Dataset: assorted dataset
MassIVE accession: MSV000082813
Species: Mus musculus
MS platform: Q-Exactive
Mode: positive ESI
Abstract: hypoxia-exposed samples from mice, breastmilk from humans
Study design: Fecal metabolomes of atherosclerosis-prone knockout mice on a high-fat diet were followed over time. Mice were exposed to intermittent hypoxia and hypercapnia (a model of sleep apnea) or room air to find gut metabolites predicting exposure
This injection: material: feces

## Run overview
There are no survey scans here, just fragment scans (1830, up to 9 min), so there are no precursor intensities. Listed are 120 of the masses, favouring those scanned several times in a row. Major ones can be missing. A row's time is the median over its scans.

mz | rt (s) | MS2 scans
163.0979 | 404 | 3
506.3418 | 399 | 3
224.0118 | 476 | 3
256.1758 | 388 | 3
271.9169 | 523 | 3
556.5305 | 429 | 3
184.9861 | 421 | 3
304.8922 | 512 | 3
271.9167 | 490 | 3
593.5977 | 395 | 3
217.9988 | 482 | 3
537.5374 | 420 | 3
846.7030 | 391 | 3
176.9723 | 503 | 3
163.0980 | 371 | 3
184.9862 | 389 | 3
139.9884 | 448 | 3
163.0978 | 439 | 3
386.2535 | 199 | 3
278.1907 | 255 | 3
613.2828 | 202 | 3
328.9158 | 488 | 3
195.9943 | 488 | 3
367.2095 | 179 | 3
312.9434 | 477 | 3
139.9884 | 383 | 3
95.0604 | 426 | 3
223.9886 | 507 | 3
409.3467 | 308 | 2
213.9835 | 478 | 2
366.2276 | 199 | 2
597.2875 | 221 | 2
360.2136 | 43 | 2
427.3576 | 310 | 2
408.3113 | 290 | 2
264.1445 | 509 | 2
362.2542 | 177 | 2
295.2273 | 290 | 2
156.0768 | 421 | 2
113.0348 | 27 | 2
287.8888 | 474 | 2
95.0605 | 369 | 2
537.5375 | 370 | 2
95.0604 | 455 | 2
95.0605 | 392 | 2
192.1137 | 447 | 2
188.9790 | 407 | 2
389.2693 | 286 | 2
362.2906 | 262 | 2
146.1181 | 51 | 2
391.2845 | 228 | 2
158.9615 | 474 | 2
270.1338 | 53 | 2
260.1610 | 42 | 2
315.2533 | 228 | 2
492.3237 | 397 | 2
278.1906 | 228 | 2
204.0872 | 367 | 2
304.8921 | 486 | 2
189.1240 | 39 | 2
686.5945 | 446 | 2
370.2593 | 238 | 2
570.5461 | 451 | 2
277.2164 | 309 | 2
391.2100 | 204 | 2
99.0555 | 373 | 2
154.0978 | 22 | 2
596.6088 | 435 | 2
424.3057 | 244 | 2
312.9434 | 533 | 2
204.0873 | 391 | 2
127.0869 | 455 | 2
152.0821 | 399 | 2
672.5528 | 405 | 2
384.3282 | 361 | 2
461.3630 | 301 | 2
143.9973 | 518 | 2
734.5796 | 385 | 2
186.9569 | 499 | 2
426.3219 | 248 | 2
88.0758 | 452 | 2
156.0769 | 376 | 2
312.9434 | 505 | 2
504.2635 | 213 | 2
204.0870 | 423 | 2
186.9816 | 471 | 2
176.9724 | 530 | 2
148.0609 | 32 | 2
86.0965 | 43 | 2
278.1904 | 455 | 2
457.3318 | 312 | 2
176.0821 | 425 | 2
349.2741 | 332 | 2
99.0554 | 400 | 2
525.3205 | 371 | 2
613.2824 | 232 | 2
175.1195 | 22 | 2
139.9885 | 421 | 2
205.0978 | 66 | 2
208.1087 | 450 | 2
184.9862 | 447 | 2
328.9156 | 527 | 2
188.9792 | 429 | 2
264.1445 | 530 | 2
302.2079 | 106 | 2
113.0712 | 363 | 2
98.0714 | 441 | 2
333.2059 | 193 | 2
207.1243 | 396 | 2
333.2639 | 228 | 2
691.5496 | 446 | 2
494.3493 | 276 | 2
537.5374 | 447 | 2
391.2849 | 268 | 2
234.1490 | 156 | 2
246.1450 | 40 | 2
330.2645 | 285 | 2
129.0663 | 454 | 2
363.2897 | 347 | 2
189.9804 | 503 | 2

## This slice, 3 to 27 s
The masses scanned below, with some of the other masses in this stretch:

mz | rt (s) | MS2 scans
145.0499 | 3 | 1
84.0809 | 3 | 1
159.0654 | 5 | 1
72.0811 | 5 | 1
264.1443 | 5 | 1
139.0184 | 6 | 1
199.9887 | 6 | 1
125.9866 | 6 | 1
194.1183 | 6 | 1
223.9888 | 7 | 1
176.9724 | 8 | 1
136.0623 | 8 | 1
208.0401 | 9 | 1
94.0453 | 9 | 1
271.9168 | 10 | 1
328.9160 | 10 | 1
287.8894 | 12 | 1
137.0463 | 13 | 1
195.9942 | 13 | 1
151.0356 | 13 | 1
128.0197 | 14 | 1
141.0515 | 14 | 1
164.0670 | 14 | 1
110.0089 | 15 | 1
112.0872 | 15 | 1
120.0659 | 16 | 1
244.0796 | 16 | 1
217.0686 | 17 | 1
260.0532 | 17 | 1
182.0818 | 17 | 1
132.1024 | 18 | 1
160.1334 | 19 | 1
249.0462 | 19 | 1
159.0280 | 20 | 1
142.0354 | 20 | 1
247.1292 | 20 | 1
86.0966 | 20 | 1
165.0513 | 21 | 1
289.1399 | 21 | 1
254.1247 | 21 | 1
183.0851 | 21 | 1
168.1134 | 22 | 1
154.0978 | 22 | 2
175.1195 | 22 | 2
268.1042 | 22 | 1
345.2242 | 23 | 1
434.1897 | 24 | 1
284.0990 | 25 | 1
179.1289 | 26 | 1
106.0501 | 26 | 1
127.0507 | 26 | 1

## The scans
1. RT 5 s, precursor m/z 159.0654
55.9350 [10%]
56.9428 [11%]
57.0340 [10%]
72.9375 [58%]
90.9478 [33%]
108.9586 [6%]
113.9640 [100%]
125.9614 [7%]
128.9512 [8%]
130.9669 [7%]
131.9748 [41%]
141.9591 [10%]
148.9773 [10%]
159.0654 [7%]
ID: Tentative composition C7H11O4+. May be an in-source fragment. Much of the strong signal is not assigned to this ion.

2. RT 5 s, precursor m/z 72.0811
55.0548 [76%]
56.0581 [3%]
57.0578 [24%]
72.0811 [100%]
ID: Tentative composition C4H10N+. Confidence 0.87.
Peaks: 72.0811 C4H10N+ precursor; 55.0548 C4H7+ loss of NH3

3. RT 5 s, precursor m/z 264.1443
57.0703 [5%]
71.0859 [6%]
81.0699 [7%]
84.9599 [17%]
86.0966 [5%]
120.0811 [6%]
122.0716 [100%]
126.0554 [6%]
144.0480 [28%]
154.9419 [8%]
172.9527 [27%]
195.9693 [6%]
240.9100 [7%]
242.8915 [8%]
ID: Tentative composition C11H22NO6+. The call may need more than this one scan.

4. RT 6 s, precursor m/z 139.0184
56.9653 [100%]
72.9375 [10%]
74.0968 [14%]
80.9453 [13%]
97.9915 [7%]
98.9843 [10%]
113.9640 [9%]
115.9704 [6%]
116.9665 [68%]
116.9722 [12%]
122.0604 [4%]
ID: Probably not a sample metabolite as such: calcium adduct ion, CaC4H7N2O+. Confidence 0.55.

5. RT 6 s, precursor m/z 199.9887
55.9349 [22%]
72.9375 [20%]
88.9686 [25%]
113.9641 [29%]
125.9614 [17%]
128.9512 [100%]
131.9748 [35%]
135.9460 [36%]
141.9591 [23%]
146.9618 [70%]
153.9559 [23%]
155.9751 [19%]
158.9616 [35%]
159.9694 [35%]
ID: Reads as inorganic or metal-containing ion. Confidence 0.80.

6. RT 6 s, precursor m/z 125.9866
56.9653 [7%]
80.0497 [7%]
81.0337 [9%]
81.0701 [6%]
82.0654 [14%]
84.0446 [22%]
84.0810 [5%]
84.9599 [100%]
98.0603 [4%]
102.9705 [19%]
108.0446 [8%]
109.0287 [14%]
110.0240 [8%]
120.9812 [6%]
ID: Probably not a sample metabolite as such: calcium adduct ion, CaC3H4NO2+. Confidence 0.65.

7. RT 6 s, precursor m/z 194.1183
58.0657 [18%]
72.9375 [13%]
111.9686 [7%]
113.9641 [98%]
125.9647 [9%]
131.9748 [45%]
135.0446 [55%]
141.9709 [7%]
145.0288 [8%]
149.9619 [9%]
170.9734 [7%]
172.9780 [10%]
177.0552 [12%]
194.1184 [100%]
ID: Ion C11H16NO2+, likely [M+H]+ of C11H15NO2; structure open. Much of the strong signal is not assigned to this ion.

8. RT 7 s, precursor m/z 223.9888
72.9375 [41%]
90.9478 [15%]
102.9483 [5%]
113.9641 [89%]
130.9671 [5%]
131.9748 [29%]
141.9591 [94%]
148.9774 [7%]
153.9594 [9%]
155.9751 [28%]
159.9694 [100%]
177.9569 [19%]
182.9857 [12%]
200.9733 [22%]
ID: Reads as inorganic or metal-containing ion. Confidence 0.80.

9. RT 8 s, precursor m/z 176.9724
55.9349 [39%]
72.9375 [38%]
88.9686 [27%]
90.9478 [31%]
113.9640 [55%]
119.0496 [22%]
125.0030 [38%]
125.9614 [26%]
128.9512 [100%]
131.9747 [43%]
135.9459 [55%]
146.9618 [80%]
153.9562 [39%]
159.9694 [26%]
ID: Reads as inorganic or metal-containing ion. Confidence 0.80.

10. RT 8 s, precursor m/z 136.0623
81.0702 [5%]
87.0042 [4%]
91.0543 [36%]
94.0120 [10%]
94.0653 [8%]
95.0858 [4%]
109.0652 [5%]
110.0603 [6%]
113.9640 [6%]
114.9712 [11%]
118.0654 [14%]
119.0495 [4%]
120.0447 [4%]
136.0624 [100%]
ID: Tentative composition C5H6N5+.

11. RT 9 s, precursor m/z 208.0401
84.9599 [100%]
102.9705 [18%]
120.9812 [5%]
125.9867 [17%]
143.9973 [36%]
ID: Probably not a sample metabolite as such: calcium adduct ion, CaC7H10N3O2+. Confidence 0.80.

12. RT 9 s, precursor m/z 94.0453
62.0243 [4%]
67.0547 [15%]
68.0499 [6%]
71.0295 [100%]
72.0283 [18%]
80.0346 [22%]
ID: Not annotated.

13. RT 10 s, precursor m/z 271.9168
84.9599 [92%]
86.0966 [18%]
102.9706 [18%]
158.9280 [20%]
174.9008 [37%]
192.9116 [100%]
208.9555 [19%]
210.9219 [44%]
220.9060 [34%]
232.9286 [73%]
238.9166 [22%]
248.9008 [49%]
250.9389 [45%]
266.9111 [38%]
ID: Reads as inorganic or metal-containing ion. Confidence 0.80.

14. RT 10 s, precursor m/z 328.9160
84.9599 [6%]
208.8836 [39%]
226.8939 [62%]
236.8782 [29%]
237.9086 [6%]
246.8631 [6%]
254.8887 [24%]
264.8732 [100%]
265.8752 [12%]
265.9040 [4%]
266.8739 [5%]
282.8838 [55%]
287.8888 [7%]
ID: Reads as inorganic or metal-containing ion. Confidence 0.80.

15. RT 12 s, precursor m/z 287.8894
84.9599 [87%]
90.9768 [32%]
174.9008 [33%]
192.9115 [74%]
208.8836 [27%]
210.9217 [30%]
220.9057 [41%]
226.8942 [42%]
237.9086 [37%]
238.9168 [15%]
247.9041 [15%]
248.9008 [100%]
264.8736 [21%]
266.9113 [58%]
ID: Reads as inorganic or metal-containing ion. Confidence 0.80.

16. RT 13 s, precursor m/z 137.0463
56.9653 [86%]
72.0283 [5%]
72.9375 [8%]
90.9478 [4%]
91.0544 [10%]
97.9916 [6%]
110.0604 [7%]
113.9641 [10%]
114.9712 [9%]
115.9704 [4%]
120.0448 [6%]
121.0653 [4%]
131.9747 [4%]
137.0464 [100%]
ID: Tentative composition C5H5N4O+. This scan alone may not settle the call.

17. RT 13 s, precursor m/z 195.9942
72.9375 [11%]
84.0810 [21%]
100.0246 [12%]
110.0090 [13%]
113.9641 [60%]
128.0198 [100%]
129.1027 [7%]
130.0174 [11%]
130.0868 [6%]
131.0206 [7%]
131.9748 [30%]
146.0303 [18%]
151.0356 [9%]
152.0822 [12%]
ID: Reads as inorganic or metal-containing ion. This scan alone may not settle the call. Confidence 0.76.

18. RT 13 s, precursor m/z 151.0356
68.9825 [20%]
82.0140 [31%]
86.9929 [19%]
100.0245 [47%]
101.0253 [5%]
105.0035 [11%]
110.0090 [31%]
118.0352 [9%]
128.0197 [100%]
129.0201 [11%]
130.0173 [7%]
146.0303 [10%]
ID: Probably not a sample metabolite as such: magnesium adduct ion, MgC5H7N2O2+. Confidence 0.79.

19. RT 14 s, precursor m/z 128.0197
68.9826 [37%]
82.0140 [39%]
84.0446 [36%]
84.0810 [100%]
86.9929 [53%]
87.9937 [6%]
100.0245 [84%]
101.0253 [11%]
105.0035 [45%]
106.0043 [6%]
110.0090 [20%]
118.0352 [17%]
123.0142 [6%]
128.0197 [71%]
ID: Probably not a sample metabolite as such: magnesium adduct ion, MgC3H6NO3+. Confidence 0.86.

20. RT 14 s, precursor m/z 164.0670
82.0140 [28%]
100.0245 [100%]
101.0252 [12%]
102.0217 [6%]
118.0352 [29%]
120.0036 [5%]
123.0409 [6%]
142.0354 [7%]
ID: Probably not a sample metabolite as such: magnesium adduct ion, MgC6H10N3O+. Confidence 0.87.

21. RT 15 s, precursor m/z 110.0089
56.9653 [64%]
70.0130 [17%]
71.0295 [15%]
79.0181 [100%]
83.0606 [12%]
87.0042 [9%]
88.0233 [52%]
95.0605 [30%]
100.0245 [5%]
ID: Unknown.

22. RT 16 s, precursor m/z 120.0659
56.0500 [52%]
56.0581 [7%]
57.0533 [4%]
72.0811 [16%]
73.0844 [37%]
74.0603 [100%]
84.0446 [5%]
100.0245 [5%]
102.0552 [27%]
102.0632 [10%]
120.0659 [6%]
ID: Tentatively threonine, CC(O)C(N)C(=O)O (C4H9NO3, [M+H]+). Confidence 0.64. Class: Carboxylic acids and derivatives.
Peaks: 120.0659 C4H10NO3+ precursor; 102.0552 C4H8NO2+ loss of H2O; 84.0446 C4H6NO+ loss of 2 H2O; 74.0603 C3H8NO+ loss of CH2O2; 56.0500 C3H6N+ loss of CH2O2 + H2O
Ranked candidates for C4H9NO3 [M+H]+: 0.64 threonine, CC(O)C(N)C(=O)O; 0.36 none of these

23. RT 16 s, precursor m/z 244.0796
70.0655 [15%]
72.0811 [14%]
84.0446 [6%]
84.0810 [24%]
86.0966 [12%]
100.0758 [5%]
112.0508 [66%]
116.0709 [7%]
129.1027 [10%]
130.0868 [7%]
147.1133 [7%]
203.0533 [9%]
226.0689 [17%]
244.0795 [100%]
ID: Ion C8H15NNaO6+, likely [M+Na]+ of C8H15NO6; structure open. Confidence 0.86. Class: Organooxygen compounds.
Peaks: 244.0795 C8H15NNaO6+ precursor; 226.0689 C8H13NNaO5+ loss of H2O; 203.0533 C6H12NaO6+ loss of C2H3N; 130.0868 C6H12NO2+; 116.0709 C5H10NO2+; 100.0758 C5H10NO+; 86.0966 C5H12N+; 84.0810 C5H10N+; 84.0446 C4H6NO+; 72.0811 C4H10N+; 70.0655 C4H8N+
Ranked candidates for C8H15NO6 [M+Na]+: 0.25 N-acetylglucosamine, CC(=O)NC1C(O)OC(CO)C(O)C1O; 0.14 CN(C=O)C1C(O)OC(CO)C(O)C1O; 0.09 N-Acetyl-D-Mannosamine, CC(=O)NC(C=O)C(O)C(O)C(O)CO; 0.52 none of these

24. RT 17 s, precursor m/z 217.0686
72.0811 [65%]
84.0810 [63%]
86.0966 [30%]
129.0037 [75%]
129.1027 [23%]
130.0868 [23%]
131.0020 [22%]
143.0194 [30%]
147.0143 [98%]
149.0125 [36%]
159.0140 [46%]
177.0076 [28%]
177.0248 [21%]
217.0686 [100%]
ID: No annotation.

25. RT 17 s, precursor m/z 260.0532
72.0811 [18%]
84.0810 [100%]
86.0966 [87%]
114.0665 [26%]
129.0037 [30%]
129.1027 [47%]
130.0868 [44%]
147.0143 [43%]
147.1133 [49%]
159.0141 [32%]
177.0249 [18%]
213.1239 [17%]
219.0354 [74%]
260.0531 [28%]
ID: Appears at about the same time as scan 23, and the two masses fit one molecule, C8H15NO6, as [M+Na]+ there and [M+K]+ here. From this scan alone: Tentative composition C6H15NO8P+. The call may need more than this one scan.

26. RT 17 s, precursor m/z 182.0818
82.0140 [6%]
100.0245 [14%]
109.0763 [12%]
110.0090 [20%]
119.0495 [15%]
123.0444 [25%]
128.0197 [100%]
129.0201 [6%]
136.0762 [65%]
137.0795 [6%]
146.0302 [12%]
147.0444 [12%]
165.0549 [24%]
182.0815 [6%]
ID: [M+H]+ of C9H11NO3, probably Tyrosine, NC(Cc1ccc(O)cc1)C(=O)O. Much of the strong signal is not assigned to this ion.

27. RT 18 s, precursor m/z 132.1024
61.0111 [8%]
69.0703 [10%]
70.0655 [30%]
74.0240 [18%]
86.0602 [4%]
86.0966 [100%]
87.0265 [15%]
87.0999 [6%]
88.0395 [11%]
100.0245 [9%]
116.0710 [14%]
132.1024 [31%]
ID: Ion C6H14NO2+, likely [M+H]+ of C6H13NO2; structure open. This scan alone may not settle the call. Confidence 0.77.
Peaks: 132.1024 C6H14NO2+ precursor; 116.0710 C5H10NO2+ loss of CH4; 88.0395 C3H6NO2+ loss of C3H8; 86.0966 C5H12N+ loss of CH2O2; 86.0602 C4H8NO+ loss of C2H6O; 74.0240 C2H4NO2+ loss of C4H10; 70.0655 C4H8N+ loss of C2H6O2; 69.0703 C5H9+ loss of CH5NO2
Ranked candidates for C6H13NO2 [M+H]+: 0.10 Leucine, CC(C)CC(N)C(=O)O; 0.08 Isoleucine, CCC(C)C(N)C(=O)O; 0.04 Norleucine, CCCCC(N)C(=O)O; 0.78 none of these

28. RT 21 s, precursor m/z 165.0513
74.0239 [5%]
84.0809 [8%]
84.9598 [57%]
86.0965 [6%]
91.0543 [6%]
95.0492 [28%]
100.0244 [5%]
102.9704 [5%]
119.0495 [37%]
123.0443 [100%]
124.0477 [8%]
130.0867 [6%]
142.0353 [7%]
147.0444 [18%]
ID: Small ions: 95.0492 C6H7O+.

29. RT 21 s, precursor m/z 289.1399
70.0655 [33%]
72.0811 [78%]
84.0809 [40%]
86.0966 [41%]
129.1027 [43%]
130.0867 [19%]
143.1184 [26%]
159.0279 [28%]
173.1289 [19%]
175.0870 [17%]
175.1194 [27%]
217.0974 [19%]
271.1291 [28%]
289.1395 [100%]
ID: Tentative composition C12H21N2O6+. The call may need more than this one scan. Confidence 0.65.
Peaks: 289.1395 C12H21N2O6+ precursor; 271.1291 C12H19N2O5+ loss of H2O; 217.0974 C12H13N2O2+; 175.0870 C10H11N2O+; 173.1289 C8H17N2O2+; 143.1184 C7H15N2O+; 130.0867 C6H12NO2+; 129.1027 C6H13N2O+; 86.0966 C5H12N+; 84.0809 C5H10N+; 72.0811 C4H10N+; 70.0655 C4H8N+

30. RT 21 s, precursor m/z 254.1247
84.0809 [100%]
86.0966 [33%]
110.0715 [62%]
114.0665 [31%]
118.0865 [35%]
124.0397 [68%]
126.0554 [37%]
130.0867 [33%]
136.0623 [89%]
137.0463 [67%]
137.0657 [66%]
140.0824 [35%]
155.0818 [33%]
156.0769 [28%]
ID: Tentative composition C9H20NO7+. Another ion of the same compound would help confirm this.

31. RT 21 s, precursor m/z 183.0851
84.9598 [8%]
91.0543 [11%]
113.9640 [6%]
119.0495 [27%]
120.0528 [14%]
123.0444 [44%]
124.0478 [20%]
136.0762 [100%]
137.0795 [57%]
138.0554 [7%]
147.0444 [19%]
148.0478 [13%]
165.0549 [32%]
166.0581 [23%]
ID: [M+H]+ of C9H11NO3, probably Tyrosine, NC(Cc1ccc(O)cc1)C(=O)O. Confidence 0.84. Class: Carboxylic acids and derivatives. What was isolated is the M+1 isotope of that ion.

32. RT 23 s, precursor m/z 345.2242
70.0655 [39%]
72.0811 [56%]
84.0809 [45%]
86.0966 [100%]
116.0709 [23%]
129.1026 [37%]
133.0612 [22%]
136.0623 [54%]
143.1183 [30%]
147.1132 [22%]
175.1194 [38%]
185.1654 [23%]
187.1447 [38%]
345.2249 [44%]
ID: Tentatively Gly-Ile-Arg, CCC(C)C(NC(=O)CN)C(=O)NC(CCCN=C(N)N)C(=O)O or a related isomer (C14H28N6O4, [M+H]+). Confidence 0.51. Class: Polypeptides.
Peaks: 345.2249 C14H29N6O4+ precursor; 187.1447 C9H19N2O2+; 185.1654 C10H21N2O+; 175.1194 C6H15N4O2+; 147.1132 C6H15N2O2+; 143.1183 C7H15N2O+; 136.0623 C5H6N5+; 133.0612 C4H9N2O3+; 129.1026 C6H13N2O+; 116.0709 C5H10NO2+; 86.0966 C5H12N+; 84.0809 C5H10N+; 72.0811 C4H10N+; 70.0655 C4H8N+

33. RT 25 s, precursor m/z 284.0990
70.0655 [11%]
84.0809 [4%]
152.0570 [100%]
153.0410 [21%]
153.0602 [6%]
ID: Tentatively Guanosine, Nc1nc2c(ncn2C2OC(CO)C(O)C2O)c(=O)[nH]1 (C10H13N5O5, [M+H]+). Confidence 0.67. Class: Purine nucleosides.
Peaks: 153.0410 C5H5N4O2+; 152.0570 C5H6N5O+; 84.0809 C5H10N+; 70.0655 C4H8N+
Ranked candidates for C10H13N5O5 [M+H]+: 0.67 Guanosine, Nc1nc2c(ncn2C2OC(CO)C(O)C2O)c(=O)[nH]1; 0.33 none of these

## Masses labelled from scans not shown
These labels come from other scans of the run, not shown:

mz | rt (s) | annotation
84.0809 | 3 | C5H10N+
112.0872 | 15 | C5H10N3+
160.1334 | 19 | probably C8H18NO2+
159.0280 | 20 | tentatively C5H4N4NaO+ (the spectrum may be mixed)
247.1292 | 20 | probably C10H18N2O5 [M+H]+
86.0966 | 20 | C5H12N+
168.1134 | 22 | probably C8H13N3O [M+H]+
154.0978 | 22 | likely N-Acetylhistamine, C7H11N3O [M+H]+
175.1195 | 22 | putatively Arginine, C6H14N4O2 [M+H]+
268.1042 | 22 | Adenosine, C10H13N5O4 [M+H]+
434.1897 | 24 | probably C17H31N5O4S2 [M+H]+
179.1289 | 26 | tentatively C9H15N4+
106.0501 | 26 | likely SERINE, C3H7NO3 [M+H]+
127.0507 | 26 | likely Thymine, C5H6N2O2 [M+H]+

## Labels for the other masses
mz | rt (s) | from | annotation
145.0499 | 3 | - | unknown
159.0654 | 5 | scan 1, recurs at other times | tentatively C7H11O4+ (the spectrum may be mixed) (perhaps background, or a peak's tail)
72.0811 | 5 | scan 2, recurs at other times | tentatively C4H10N+ (perhaps background, or a peak's tail)
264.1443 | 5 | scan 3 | tentatively C11H22NO6+
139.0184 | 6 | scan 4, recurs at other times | probably a calcium adduct ion (perhaps background, or a peak's tail)
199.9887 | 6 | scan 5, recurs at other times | probably an inorganic or metal-containing ion (perhaps background, or a peak's tail)
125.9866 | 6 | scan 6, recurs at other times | probably a calcium adduct ion (perhaps background, or a peak's tail)
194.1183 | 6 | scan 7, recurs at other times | probably C11H15NO2 [M+H]+ (the spectrum may be mixed) (perhaps background, or a peak's tail)
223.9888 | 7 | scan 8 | probably an inorganic or metal-containing ion
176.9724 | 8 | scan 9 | probably an inorganic or metal-containing ion
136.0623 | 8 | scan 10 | tentatively C5H6N5+
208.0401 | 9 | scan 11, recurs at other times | probably a calcium adduct ion (perhaps background, or a peak's tail)
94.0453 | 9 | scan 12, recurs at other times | unknown (perhaps background, or a peak's tail)
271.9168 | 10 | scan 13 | probably an inorganic or metal-containing ion
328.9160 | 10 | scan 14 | probably an inorganic or metal-containing ion
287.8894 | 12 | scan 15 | probably an inorganic or metal-containing ion
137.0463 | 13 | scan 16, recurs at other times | tentatively C5H5N4O+ (perhaps background, or a peak's tail)
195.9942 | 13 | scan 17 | probably an inorganic or metal-containing ion
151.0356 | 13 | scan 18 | probably a magnesium adduct ion
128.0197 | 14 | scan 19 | probably a magnesium adduct ion
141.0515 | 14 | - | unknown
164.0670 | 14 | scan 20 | probably a magnesium adduct ion
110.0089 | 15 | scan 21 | unknown
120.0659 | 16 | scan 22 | tentatively threonine, C4H9NO3 [M+H]+
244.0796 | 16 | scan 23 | probably C8H15NO6 [M+Na]+
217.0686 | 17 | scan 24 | unknown
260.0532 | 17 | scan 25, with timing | tentatively C6H15NO8P+, though it may just be [M+K]+ of the molecule that gives 244.0796 (C8H15NO6)
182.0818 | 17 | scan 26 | likely Tyrosine, C9H11NO3 [M+H]+ (the spectrum may be mixed)
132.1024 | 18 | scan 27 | probably C6H13NO2 [M+H]+
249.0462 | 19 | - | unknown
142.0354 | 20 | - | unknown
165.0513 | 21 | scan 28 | unknown
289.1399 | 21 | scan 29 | tentatively C12H21N2O6+
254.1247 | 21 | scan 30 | tentatively C9H20NO7+
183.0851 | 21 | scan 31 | perhaps an isotope peak of C9H12NO3+
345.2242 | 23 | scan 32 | tentatively Gly-Ile-Arg or an isomer, C14H28N6O4 [M+H]+
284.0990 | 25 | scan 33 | tentatively Guanosine, C10H13N5O5 [M+H]+